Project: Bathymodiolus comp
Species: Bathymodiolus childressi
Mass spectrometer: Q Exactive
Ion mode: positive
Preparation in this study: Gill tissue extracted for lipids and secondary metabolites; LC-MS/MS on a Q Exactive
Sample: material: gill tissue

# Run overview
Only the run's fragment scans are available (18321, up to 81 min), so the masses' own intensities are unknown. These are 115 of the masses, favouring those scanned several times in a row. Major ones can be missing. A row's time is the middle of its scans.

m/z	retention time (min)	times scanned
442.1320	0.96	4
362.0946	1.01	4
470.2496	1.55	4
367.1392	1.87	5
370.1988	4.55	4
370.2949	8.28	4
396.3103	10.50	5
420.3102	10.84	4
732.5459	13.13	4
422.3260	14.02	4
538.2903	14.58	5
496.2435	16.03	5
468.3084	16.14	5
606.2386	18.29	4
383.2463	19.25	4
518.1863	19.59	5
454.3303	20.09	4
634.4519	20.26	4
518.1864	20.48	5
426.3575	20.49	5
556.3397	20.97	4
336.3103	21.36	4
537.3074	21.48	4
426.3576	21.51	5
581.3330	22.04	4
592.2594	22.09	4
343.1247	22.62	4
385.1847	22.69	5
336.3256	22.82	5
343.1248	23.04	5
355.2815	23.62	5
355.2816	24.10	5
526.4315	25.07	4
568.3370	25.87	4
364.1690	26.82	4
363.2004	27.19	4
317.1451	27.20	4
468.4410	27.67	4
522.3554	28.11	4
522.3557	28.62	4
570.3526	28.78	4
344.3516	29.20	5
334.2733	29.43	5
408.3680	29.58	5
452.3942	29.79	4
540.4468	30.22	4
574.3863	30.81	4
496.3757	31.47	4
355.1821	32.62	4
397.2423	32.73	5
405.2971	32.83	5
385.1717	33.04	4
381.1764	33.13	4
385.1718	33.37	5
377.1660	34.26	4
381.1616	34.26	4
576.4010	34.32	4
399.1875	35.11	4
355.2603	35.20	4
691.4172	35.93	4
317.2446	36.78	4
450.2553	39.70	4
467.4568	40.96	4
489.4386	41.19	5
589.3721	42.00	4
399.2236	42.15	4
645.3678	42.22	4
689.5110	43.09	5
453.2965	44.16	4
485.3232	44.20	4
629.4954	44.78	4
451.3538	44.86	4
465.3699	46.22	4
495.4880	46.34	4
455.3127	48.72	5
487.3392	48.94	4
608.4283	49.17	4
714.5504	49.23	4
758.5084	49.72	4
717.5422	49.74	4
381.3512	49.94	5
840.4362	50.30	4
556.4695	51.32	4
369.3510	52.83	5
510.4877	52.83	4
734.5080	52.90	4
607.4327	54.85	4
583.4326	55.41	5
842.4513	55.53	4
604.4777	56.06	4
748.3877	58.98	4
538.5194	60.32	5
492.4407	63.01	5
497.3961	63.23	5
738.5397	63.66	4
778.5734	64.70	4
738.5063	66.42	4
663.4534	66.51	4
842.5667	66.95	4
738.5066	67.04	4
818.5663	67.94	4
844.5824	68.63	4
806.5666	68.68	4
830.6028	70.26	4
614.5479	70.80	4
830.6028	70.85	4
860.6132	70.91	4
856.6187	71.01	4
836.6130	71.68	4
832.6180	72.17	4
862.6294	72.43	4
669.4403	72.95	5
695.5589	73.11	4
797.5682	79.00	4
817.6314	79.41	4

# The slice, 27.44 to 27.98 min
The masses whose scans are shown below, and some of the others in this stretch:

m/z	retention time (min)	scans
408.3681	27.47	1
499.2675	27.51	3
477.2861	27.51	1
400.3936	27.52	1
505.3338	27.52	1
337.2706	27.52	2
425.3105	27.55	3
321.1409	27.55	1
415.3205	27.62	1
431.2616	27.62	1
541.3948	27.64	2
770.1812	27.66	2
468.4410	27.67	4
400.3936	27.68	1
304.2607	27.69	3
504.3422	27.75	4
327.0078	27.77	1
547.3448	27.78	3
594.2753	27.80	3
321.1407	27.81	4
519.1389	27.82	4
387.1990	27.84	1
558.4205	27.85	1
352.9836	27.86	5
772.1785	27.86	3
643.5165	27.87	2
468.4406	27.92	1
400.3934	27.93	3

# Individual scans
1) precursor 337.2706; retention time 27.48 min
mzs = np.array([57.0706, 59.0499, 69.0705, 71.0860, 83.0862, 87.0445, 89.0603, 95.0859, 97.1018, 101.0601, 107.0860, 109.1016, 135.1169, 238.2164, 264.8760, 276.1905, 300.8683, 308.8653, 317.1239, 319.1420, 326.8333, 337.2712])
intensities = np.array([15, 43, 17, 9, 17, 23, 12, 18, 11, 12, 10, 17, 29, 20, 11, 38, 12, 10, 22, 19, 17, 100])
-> Ion formula probably C19H38NaO3+. Another ion of the same compound would help confirm this. Confidence 0.58.
Annotated peaks:
- 57.0706 C4H9+
- 59.0499 C3H7O+
- 69.0705 C5H9+
- 71.0860 C5H11+
- 83.0862 C6H11+
- 87.0445 C4H7O2+
- 95.0859 C7H11+
- 97.1018 C7H13+
- 101.0601 C5H9O2+
- 107.0860 C8H11+
- 109.1016 C8H13+
- 135.1169 C10H15+
- 337.2712 C19H38NaO3+ precursor

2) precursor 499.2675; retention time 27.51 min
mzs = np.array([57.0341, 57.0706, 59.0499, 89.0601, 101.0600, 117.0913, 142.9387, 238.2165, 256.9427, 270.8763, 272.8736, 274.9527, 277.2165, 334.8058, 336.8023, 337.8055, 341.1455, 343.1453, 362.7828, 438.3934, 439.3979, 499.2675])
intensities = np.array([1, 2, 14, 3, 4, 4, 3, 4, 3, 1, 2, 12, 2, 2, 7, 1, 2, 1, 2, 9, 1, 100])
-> Low-mass fragments fit 117.0913 C6H13O2+, 101.0600 C5H9O2+, 89.0601 C4H9O2+, 57.0706 C4H9+, 57.0341 C3H5O+. Possible markers: 89.0601 (polyethylene glycol unit).

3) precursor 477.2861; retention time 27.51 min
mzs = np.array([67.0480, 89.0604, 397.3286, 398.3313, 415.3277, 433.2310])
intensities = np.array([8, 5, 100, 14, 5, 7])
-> C22H46NaO7S+; most likely C22H46O7S as [M+Na]+. No structure assigned. This scan alone may not settle the call. Confidence 0.75.
Ranked candidates for C22H46O7S [M+Na]+:
- 2-[2-(2-hexadecoxyethoxy)ethoxy]ethyl hydrogen sulfate, CCCCCCCCCCCCCCCCOCCOCCOCCOS(=O)(=O)O 0.19
- none of these 0.81
Annotated peaks:
- 89.0604 C4H9O2+
- 397.3286 C22H46NaO4+ (SO3 lost)

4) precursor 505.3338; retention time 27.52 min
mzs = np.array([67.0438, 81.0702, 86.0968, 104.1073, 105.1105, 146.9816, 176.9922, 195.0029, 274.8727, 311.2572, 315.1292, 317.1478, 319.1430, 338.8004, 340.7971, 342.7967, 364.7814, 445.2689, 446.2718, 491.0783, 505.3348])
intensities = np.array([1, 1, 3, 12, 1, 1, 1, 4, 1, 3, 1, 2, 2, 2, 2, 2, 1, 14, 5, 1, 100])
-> Low-mass fragments fit 104.1073 C5H14NO+, 86.0968 C5H12N+, 81.0702 C6H9+. Possible markers: 104.1073 (choline), 86.0968 (leucine or isoleucine immonium).

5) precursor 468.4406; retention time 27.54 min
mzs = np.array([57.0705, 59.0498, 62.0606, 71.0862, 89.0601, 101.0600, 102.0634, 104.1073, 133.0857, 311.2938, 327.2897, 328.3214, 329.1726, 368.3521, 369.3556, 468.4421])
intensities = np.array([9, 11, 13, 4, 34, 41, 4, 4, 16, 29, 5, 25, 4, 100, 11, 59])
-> Tentatively CCCCCCCCCCCCCCCCCC(=O)OCCN1C(C)(C)CC(O)CC1(C)C or a related isomer (C29H57NO3, [M+H]+). Confidence 0.70.
Annotated peaks:
- 57.0705 C4H9+
- 59.0498 C3H7O+
- 62.0606 C2H8NO+
- 71.0862 C5H11+
- 101.0600 C5H9O2+
- 104.1073 C5H14NO+
- 327.2897 C20H39O3+ (C9H19N lost)
- 328.3214 C20H42NO2+ (C9H16O lost)
- 368.3521 C23H46NO2+ (C6H12O lost)
- 468.4421 C29H58NO3+ precursor

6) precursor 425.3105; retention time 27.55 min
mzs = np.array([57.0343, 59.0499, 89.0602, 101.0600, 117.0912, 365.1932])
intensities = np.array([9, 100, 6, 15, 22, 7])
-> [M+H]+ of C21H44O8, probably PPG (7), CC(O)COC(C)COC(C)COC(C)COC(C)COC(C)COC(C)CO. Confidence 0.71. Likely class: Organooxygen compounds.
Ranked candidates for C21H44O8 [M+H]+:
- PPG (7), CC(O)COC(C)COC(C)COC(C)COC(C)COC(C)COC(C)CO 0.71
- none of these 0.29
Annotated peaks:
- 57.0343 C3H5O+
- 59.0499 C3H7O+
- 89.0602 C4H9O2+ from *COC(C)CO
- 101.0600 C5H9O2+
- 117.0912 C6H13O2+

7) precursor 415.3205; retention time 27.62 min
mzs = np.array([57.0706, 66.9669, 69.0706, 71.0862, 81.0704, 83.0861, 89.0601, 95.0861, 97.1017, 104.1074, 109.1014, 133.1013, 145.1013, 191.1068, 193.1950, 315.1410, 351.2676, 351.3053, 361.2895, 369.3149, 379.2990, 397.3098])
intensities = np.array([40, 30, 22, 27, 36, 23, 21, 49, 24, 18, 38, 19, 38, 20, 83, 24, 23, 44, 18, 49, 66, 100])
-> C27H43O3+; most likely C27H42O3 as [M+H]+. No structure assigned. Confidence 0.72.
Annotated peaks:
- 57.0706 C4H9+
- 69.0706 C5H9+
- 71.0862 C5H11+
- 81.0704 C6H9+
- 83.0861 C6H11+
- 95.0861 C7H11+
- 97.1017 C7H13+
- 109.1014 C8H13+
- 133.1013 C10H13+
- 145.1013 C11H13+
- 191.1068 C12H15O2+
- 193.1950 C14H25+
- 351.3053 C26H39+ (CH2O2 + H2O lost)
- 361.2895 C27H37+ (3 H2O lost)
- 369.3149 C26H41O+ (CH2O2 lost)
- 397.3098 C27H41O2+ (H2O lost)

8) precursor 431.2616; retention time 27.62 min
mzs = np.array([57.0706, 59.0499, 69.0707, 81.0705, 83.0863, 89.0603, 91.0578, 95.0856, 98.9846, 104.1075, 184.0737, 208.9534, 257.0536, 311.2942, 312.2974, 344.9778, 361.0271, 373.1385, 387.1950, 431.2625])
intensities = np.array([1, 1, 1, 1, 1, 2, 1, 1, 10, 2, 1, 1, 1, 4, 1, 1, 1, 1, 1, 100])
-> C20H40NaO8+; most likely C20H40O8 as [M+Na]+. No structure assigned. Another ion of the same compound would help confirm this. Confidence 0.89.
Annotated peaks:
- 57.0706 C4H9+
- 59.0499 C3H7O+
- 69.0707 C5H9+
- 81.0705 C6H9+
- 83.0863 C6H11+
- 89.0603 C4H9O2+
- 95.0856 C7H11+
- 431.2625 C20H40NaO8+ precursor

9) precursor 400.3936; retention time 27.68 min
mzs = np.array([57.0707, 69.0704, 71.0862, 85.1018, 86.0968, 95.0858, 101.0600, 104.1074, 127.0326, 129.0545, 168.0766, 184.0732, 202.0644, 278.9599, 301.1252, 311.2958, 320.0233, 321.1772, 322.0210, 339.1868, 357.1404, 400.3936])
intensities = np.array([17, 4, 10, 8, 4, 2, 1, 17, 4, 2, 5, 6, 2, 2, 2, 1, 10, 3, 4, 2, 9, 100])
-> Low-mass fragments fit 104.1074 C5H14NO+, 101.0600 C5H9O2+, 95.0858 C7H11+, 86.0968 C5H12N+, 85.1018 C6H13+, 71.0862 C5H11+, 69.0704 C5H9+. Possible markers: 104.1074 (choline).

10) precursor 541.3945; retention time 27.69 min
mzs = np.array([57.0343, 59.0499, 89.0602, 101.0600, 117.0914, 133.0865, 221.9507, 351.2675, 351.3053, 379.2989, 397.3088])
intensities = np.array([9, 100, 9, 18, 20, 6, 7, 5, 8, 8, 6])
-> Likely PPG (9), CC(O)COC(C)COC(C)COC(C)COC(C)COC(C)COC(C)COC(C)COC(C)CO or a close isomer (C27H56O10, [M+H]+). Confidence 0.76. Likely class: Organooxygen compounds.
Ranked candidates for C27H56O10 [M+H]+:
- PPG (9), CC(O)COC(C)COC(C)COC(C)COC(C)COC(C)COC(C)COC(C)COC(C)CO 0.49
- none of these 0.51
Annotated peaks:
- 57.0343 C3H5O+
- 59.0499 C3H7O+
- 89.0602 C4H9O2+
- 101.0600 C5H9O2+
- 117.0914 C6H13O2+
- 133.0865 C6H13O3+

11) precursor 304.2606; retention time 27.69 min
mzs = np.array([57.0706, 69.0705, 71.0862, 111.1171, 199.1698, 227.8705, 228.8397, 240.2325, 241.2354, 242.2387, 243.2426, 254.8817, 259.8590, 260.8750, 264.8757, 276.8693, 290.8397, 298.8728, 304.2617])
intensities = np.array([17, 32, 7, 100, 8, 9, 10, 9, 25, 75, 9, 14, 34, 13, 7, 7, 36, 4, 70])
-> Low-mass fragments fit 111.1171 C8H15+, 71.0862 C5H11+, 69.0705 C5H9+, 57.0706 C4H9+.

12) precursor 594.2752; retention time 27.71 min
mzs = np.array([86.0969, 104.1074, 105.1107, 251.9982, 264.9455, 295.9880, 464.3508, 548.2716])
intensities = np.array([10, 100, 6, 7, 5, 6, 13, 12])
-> Neutral losses: CH2O2 to 548.2716. Low-mass fragments fit 104.1074 C5H14NO+, 86.0969 C5H12N+. Possible markers: 104.1074 (choline).

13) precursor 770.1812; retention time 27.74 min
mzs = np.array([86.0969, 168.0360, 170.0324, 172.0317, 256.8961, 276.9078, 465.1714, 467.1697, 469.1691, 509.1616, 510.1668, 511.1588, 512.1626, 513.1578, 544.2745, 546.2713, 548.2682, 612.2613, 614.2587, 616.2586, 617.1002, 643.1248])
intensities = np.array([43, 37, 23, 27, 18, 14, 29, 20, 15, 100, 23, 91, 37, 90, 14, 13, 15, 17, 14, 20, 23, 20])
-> Low-mass fragments fit 86.0969 C5H12N+. Possible markers: 86.0969 (leucine or isoleucine immonium).

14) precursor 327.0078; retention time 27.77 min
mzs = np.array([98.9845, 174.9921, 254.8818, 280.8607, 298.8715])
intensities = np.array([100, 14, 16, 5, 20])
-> Ion formula probably C9H19Cl3O4P+. Confidence 0.66. Likely class: Organic phosphoric acids and derivatives.
Ranked candidates for C9H18Cl3O4P [M+H]+:
- Tris(1-chloro-2-propyl)phosphate, CC(CCl)OP(=O)(OC(C)CCl)OC(C)CCl 0.22
- none of these 0.78

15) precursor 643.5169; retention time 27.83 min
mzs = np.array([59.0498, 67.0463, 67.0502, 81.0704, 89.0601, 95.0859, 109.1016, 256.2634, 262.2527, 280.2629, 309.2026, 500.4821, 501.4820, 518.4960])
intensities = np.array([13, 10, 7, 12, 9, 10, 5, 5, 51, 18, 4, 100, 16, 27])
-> Ion formula C36H72N2O5P+; adduct and structure open. Confidence 0.92. Likely class: Sphingolipids.
Annotated peaks:
- 59.0498 C3H7O+
- 81.0704 C6H9+
- 95.0859 C7H11+
- 109.1016 C8H13+
- 256.2634 C16H34NO+
- 262.2527 C18H32N+
- 518.4960 C34H64NO2+ (C2H8NO3P lost)

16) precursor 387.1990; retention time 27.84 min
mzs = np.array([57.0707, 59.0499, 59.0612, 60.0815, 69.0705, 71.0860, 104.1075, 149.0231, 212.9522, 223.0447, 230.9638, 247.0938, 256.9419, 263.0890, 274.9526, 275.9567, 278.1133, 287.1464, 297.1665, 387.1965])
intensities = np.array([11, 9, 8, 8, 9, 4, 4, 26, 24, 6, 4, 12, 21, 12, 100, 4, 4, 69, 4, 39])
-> Low-mass fragments fit 69.0705 C5H9+, 60.0815 C3H10N+, 59.0499 C3H7O+.

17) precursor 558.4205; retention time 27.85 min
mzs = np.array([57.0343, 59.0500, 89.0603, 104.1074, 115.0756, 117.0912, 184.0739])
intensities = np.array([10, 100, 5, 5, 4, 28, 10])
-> [M+NH4]+ of C27H56O10; best candidate, uncertain: PPG (9), CC(O)COC(C)COC(C)COC(C)COC(C)COC(C)COC(C)COC(C)COC(C)CO. Confidence 0.58. Likely class: Organooxygen compounds.
Ranked candidates for C27H56O10 [M+NH4]+:
- PPG (9), CC(O)COC(C)COC(C)COC(C)COC(C)COC(C)COC(C)COC(C)COC(C)CO 0.58
- none of these 0.42
Annotated peaks:
- 57.0343 C3H5O+
- 59.0500 C3H7O+
- 89.0603 C4H9O2+
- 115.0756 C6H11O2+
- 117.0912 C6H13O2+

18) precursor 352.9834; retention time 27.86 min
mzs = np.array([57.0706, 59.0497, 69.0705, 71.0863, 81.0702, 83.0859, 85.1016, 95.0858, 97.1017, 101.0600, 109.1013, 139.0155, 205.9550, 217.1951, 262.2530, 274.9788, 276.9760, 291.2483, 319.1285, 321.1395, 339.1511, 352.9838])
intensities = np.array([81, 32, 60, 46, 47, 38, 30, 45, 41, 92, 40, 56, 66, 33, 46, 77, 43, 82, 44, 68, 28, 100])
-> Low-mass fragments fit 109.1013 C8H13+, 101.0600 C5H9O2+, 97.1017 C7H13+, 95.0858 C7H11+, 85.1016 C6H13+, 83.0859 C6H11+, 81.0702 C6H9+, 71.0863 C5H11+, 69.0705 C5H9+, 59.0497 C3H7O+, 57.0706 C4H9+.

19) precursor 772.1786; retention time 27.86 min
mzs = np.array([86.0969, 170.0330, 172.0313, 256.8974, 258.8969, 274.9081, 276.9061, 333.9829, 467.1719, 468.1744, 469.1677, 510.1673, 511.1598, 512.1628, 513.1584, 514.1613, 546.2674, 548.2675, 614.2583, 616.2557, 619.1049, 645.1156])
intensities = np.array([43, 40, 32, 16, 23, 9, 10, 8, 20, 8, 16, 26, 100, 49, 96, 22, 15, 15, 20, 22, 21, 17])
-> Low-mass fragments fit 86.0969 C5H12N+. Possible markers: 86.0969 (leucine or isoleucine immonium).

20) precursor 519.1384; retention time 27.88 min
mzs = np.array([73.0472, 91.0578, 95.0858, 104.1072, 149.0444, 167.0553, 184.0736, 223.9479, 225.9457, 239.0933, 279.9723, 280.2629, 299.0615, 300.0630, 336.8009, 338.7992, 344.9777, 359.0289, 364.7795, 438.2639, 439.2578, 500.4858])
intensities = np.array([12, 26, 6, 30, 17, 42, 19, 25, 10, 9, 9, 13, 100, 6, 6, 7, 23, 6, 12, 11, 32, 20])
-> Likely metal adduct ion. This scan alone may not settle the call. Confidence 0.78.

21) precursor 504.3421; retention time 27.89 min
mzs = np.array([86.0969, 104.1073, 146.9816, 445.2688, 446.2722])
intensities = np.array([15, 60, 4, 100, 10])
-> Tentatively the lipid LPC O-16:0 (C24H52NO6P, [M+Na]+). Confidence 0.64.
Annotated peaks:
- 86.0969 C5H12N+
- 104.1073 C5H14NO+
- 146.9816 C2H5NaO4P+
- 445.2688 C21H43NaO6P+ (C3H9N lost)

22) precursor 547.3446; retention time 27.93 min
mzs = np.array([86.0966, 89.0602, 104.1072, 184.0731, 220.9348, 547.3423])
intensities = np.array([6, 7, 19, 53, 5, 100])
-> Low-mass fragments fit 104.1072 C5H14NO+, 89.0602 C4H9O2+, 86.0966 C5H12N+. Possible markers: 104.1072 (choline).

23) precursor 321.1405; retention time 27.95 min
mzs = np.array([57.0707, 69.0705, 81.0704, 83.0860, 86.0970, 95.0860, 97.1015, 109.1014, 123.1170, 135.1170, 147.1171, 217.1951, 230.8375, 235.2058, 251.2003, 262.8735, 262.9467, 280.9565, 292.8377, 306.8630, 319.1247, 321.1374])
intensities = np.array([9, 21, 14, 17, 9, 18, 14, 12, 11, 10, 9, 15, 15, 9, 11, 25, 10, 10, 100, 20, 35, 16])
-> Low-mass fragments fit 135.1170 C10H15+, 123.1170 C9H15+, 109.1014 C8H13+, 97.1015 C7H13+, 95.0860 C7H11+, 86.0970 C5H12N+, 83.0860 C6H11+, 81.0704 C6H9+, 69.0705 C5H9+.

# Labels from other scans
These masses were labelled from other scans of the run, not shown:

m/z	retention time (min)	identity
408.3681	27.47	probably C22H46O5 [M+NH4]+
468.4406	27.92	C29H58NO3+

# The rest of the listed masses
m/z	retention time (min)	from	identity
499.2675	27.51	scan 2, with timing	probably [M+2Na-H]+ of the molecule that gives 477.2861 (C22H46O7S)
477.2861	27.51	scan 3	probably C22H46O7S [M+Na]+
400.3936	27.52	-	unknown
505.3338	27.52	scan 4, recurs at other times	unknown (perhaps background, or a peak's tail)
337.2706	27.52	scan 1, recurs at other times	tentatively C19H38NaO3+ (perhaps background, or a peak's tail)
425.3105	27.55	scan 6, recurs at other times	likely PPG (7), C21H44O8 [M+H]+, usually a lab contaminant (perhaps background, or a peak's tail)
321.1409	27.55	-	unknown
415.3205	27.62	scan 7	probably C27H42O3 [M+H]+
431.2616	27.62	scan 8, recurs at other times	probably C20H40O8 [M+Na]+ (perhaps background, or a peak's tail)
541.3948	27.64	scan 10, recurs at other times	likely PPG (9) or an isomer, C27H56O10 [M+H]+, usually a lab contaminant (perhaps background, or a peak's tail)
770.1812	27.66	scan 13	unknown
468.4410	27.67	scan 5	tentatively CCCCCCCCCCCCCCCCCC(=O)OCCN1C(C)(C)CC(O)CC1(C)C or an isomer, C29H57NO3 [M+H]+, usually a lab contaminant
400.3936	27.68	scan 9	unknown
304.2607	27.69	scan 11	unknown
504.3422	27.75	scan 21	tentatively LPC O-16:0, C24H52NO6P [M+Na]+
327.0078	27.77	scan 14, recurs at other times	tentatively C9H19Cl3O4P+ (perhaps background, or a peak's tail)
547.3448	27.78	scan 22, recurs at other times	unknown (perhaps background, or a peak's tail)
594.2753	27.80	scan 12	unknown
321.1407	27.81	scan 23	unknown
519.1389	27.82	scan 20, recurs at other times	probably a metal adduct ion (perhaps background, or a peak's tail)
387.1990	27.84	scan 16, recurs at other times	unknown (perhaps background, or a peak's tail)
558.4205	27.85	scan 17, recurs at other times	tentatively PPG (9), C27H56O10 [M+NH4]+, usually a lab contaminant (perhaps background, or a peak's tail)
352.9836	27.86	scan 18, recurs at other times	unknown (perhaps background, or a peak's tail)
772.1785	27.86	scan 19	unknown
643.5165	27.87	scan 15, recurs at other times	C36H72N2O5P+ (perhaps background, or a peak's tail)
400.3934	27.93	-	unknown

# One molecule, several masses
- At 27.51 min, 2 masses probably come from one molecule, C22H46O7S: 477.2861 [M+Na]+ and 499.2675 [M+2Na-H]+.